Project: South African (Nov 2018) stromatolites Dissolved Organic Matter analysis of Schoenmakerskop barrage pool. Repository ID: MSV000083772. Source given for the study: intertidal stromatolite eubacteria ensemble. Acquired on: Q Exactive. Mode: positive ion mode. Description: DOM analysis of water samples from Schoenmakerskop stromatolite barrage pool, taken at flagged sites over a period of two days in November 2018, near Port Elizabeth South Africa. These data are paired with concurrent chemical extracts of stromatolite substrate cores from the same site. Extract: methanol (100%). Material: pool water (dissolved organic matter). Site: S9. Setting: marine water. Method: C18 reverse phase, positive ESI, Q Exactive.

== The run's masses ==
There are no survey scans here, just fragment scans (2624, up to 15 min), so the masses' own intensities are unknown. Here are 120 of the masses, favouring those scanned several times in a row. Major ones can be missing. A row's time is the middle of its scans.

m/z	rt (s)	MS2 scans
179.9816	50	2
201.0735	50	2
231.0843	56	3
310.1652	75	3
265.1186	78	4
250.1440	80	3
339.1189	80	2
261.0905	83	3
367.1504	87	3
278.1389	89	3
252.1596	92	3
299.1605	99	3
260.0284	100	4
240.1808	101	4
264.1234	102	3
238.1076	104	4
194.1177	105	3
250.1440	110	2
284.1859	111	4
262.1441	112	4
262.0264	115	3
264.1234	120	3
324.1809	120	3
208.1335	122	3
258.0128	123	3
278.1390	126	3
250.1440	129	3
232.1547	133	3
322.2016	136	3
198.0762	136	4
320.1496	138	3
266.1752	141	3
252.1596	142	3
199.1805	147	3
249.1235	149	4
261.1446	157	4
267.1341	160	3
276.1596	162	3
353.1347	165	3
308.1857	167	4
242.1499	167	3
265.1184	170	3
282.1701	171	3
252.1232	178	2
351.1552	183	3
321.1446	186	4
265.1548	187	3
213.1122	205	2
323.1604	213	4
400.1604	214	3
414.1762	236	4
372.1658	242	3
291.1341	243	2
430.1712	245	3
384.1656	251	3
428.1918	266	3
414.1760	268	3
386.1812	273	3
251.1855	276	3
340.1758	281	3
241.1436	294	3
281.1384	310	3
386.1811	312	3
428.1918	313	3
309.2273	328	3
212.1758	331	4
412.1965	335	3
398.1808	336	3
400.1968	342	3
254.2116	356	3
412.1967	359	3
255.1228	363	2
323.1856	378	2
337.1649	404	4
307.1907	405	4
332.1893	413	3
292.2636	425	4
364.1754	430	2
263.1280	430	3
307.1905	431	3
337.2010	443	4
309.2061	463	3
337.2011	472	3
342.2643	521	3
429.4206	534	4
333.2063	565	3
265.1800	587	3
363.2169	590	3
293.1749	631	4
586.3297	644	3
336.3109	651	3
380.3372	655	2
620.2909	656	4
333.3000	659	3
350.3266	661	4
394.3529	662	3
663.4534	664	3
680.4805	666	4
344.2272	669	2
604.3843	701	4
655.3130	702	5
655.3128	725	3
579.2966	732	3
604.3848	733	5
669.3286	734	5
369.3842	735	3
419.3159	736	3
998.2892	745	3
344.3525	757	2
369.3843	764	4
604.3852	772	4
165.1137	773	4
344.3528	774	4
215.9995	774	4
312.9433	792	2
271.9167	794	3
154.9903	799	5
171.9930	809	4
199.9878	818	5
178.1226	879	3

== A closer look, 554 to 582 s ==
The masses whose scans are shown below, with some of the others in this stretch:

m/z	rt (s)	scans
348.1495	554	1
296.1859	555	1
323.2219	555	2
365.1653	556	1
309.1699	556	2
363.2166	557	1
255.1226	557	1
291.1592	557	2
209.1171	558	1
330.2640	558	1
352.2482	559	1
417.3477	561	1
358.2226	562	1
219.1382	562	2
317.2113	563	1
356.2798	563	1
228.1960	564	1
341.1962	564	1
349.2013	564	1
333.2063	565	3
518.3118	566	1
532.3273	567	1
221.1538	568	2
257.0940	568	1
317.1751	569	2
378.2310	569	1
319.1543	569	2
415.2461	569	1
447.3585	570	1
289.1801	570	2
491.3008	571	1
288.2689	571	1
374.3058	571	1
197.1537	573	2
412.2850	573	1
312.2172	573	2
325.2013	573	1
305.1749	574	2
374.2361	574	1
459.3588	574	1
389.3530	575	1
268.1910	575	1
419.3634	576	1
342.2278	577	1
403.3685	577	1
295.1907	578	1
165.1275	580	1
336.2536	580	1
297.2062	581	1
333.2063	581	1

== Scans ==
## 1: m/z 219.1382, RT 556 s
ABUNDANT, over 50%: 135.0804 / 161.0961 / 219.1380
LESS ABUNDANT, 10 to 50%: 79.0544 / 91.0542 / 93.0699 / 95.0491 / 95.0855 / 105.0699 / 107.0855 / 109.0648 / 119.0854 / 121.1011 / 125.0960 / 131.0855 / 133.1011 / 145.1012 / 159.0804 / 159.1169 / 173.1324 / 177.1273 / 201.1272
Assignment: Ion formula C14H19O2+; adduct and structure open.

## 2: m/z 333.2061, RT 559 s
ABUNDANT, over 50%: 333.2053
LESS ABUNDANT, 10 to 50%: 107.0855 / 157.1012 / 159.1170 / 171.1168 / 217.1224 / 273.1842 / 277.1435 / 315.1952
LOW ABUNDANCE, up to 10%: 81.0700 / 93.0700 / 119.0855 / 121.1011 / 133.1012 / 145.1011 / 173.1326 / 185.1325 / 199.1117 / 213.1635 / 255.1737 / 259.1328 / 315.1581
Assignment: Ion formula C20H29O4+; adduct and structure open.

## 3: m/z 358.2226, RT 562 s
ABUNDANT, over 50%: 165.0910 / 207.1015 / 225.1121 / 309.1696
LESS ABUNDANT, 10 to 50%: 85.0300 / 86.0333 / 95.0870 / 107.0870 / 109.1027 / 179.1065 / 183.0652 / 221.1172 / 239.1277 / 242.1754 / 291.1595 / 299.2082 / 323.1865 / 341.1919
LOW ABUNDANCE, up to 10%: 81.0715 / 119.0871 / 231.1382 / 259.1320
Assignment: Likely formula C18H28O6 ([M+NH4]+, ion C18H32NO6+).

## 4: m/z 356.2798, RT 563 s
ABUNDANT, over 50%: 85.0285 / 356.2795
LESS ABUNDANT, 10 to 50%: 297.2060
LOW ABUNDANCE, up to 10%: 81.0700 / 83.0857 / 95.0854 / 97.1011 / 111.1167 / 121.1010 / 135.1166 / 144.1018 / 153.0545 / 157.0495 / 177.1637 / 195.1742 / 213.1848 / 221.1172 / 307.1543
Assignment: [M+H]+ of CAR 13:1, C20H37NO4 (rule-based lipid annotation).

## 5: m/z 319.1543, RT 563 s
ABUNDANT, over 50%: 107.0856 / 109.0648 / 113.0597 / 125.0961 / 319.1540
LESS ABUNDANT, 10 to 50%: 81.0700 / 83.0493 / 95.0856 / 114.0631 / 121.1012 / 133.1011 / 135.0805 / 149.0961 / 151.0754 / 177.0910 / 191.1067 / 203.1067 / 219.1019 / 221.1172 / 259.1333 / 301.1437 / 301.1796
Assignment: Ion formula C18H23O5+; adduct and structure open. Possibly formed in the source.

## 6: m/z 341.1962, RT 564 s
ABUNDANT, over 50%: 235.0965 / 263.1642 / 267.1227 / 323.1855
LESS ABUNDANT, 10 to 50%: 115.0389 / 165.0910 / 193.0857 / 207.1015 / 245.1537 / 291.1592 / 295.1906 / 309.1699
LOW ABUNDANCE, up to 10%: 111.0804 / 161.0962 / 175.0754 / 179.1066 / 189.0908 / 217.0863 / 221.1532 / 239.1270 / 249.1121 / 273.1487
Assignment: Elutes with scan 3, and together they fit one molecule, C18H28O6, as [M+NH4]+ there and [M+H]+ here. So this ion is probably C18H29O6+.

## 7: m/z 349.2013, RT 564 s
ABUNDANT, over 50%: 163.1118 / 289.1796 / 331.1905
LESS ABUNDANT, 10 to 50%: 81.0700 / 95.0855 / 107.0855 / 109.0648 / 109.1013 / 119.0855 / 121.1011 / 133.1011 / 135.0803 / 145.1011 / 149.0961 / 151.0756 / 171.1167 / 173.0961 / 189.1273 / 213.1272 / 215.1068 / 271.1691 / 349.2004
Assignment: Ion formula C20H29O5+; adduct and structure open.

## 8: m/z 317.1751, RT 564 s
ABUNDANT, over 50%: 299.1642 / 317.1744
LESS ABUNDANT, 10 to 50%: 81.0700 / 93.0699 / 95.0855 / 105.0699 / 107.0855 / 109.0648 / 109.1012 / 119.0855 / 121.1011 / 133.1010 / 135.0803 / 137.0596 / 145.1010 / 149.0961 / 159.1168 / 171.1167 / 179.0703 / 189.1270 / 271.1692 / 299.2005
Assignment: Ion formula C19H25O4+; adduct and structure open.

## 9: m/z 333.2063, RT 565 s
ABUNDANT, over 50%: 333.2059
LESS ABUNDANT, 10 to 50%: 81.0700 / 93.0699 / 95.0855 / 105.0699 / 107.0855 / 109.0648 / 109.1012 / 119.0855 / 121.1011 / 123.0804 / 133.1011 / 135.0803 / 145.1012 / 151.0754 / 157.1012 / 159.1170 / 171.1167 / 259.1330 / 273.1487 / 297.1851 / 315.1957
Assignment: Ion formula C20H29O4+; adduct and structure open.

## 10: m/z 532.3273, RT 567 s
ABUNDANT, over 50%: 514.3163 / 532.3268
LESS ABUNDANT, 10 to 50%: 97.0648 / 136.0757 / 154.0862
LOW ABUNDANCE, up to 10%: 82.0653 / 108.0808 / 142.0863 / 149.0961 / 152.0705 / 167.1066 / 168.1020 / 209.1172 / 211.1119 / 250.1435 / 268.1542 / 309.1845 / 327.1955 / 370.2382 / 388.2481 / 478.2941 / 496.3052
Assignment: Likely formula C30H45NO7 ([M+H]+, ion C30H46NO7+).

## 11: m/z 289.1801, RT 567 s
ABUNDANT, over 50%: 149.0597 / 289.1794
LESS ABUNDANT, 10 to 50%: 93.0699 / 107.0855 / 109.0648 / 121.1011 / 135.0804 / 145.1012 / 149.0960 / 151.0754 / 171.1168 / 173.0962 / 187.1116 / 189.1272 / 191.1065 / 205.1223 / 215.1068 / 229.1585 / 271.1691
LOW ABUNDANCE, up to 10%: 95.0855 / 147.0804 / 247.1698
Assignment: Ion formula C18H25O3+; adduct and structure open.

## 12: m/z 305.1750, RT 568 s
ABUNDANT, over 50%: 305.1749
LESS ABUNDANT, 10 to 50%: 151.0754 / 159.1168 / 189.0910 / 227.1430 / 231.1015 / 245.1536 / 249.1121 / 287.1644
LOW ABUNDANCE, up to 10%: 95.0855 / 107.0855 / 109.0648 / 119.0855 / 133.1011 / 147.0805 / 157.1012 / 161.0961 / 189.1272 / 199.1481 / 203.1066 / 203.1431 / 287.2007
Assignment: Ion formula C18H25O4+; adduct and structure open.

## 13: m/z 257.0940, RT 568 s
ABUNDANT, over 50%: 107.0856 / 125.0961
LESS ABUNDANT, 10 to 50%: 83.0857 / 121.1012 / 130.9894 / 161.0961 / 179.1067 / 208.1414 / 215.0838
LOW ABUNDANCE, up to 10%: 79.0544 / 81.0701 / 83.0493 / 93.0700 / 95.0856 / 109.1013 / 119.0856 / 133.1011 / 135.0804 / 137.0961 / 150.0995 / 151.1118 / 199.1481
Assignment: Ion formula C14H18KO2+; adduct and structure open. This ion alone may not settle the call.

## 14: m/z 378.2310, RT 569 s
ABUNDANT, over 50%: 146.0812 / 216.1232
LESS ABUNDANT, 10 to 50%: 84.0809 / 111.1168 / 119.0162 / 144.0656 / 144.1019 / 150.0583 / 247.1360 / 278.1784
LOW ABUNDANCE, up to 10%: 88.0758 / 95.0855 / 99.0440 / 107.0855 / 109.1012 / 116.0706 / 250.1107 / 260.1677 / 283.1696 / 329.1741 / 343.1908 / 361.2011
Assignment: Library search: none. Candidate ion formulas, none certain: C18H36NO5S+ 0.80. Small ions: 146.0812 C6H12NO3+, 144.1019 C7H14NO2+, 144.0656 C6H10NO3+, 111.1168 C8H15+, 84.0809 C5H10N+.

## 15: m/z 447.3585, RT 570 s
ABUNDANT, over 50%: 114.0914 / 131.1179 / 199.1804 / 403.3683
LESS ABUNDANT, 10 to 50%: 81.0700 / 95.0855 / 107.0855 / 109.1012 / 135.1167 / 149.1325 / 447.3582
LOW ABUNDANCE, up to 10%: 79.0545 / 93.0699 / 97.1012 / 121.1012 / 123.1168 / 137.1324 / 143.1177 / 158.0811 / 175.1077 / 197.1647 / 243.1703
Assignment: Likely formula C27H46N2O3 ([M+H]+, ion C27H47N2O3+).

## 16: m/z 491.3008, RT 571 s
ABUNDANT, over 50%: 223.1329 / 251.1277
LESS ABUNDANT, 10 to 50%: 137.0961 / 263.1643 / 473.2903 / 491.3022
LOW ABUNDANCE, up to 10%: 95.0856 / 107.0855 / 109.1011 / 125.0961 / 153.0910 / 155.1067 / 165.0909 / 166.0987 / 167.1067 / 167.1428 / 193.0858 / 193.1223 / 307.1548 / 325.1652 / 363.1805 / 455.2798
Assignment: Ion formula C28H43O7+; adduct and structure open.

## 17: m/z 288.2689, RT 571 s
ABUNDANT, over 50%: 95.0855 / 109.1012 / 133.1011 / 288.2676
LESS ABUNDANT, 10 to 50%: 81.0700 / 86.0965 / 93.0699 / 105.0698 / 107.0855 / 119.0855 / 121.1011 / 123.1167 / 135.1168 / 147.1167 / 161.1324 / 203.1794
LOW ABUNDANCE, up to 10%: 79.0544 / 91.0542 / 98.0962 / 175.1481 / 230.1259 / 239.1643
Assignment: Ion formula C20H34N+; adduct and structure open.

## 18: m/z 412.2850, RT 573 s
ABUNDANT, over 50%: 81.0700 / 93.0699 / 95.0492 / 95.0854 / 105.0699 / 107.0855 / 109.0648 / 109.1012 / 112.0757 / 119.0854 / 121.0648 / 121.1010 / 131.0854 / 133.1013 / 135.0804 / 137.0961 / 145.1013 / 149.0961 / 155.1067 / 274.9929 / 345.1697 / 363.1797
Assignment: Best ion formula, uncertain: C26H38NO3+. This scan alone may not settle the call.

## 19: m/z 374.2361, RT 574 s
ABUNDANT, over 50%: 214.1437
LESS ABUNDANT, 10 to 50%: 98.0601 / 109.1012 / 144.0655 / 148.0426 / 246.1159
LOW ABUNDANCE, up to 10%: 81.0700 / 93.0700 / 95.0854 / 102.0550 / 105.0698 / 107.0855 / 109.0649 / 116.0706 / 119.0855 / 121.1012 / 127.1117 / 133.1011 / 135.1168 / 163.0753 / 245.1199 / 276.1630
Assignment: Likely formula C19H35NO4S ([M+H]+, ion C19H36NO4S+).

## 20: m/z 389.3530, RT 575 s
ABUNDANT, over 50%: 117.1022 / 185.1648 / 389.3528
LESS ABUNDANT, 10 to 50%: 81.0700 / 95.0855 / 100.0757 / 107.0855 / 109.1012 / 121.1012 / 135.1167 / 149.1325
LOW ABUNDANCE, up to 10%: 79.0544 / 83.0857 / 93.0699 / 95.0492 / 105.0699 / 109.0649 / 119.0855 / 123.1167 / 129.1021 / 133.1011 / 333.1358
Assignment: Ion formula C25H45N2O+; adduct and structure open.

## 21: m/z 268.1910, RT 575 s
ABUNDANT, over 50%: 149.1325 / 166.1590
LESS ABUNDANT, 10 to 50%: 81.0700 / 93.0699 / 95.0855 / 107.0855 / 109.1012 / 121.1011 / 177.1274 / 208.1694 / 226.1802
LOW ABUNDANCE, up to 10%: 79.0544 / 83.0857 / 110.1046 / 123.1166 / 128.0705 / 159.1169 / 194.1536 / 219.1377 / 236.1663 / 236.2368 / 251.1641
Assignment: Ion formula C15H26NO3+; adduct and structure open. Class: Carboxylic acids and derivatives.

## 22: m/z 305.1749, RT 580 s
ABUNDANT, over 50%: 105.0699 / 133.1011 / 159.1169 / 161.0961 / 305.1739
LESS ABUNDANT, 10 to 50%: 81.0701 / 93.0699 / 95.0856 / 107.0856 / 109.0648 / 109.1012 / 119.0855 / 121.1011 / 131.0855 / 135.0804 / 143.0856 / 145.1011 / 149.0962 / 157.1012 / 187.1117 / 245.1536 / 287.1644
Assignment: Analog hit: Eremofortin B | CC(C)=C1CC2(C)C(=CC1=O)C1OC1C(O)C2C | [M+H]+ | delta +56.0262 | +C3H4O. Likely C18H24O4, observed as [M+H]+. The formula is firmer than the structure.

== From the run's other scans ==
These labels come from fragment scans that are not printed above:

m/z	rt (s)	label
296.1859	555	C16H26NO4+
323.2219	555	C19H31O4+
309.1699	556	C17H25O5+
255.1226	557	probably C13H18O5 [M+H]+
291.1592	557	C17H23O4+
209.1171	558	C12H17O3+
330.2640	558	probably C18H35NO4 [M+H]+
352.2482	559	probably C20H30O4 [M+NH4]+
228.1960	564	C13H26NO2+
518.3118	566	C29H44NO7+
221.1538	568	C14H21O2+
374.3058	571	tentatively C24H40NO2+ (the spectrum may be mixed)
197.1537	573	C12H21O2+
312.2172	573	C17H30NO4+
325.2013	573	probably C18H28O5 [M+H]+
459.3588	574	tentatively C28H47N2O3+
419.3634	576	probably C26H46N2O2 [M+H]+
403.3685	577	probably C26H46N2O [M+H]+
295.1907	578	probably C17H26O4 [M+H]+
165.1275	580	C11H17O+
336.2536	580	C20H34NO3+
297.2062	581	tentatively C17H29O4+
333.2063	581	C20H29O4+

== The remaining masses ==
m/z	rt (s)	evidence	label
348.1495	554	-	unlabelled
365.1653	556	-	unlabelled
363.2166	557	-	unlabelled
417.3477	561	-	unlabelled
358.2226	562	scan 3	probably C18H28O6 [M+NH4]+
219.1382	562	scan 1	C14H19O2+
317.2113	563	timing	probably [M+H-H2O]+ of the molecule that gives 352.2482 (C20H30O4)
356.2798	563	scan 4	CAR 13:1, C20H37NO4 [M+H]+
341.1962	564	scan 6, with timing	probably [M+H]+ of the molecule that gives 358.2226 (C18H28O6)
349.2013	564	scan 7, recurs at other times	C20H29O5+ (perhaps background, or a peak's tail)
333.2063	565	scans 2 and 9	C20H29O4+
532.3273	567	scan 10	probably C30H45NO7 [M+H]+
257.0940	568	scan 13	probably C14H18KO2+
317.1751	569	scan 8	C19H25O4+
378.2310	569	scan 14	unlabelled
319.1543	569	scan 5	C18H23O5+
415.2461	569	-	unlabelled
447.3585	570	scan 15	probably C27H46N2O3 [M+H]+
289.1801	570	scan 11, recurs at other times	C18H25O3+ (perhaps background, or a peak's tail)
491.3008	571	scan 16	C28H43O7+
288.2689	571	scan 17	C20H34N+
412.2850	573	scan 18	tentatively C26H38NO3+
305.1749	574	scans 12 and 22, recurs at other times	probably C18H24O4 [M+H]+ (perhaps background, or a peak's tail)
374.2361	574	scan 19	probably C19H35NO4S [M+H]+
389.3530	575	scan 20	C25H45N2O+
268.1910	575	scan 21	C15H26NO3+
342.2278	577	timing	probably [M+NH4]+ of the molecule that gives 325.2013 (C18H28O5)

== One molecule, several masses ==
- At 559 s, 2 masses probably come from one molecule, C20H30O4: 352.2482 [M+NH4]+ and 317.2113 [M+H-H2O]+.
- At 562 s, 2 masses probably come from one molecule, C18H28O6: 358.2226 [M+NH4]+ and 341.1962 [M+H]+.
- At 573 s, 2 masses probably come from one molecule, C18H28O5: 325.2013 [M+H]+ and 342.2278 [M+NH4]+.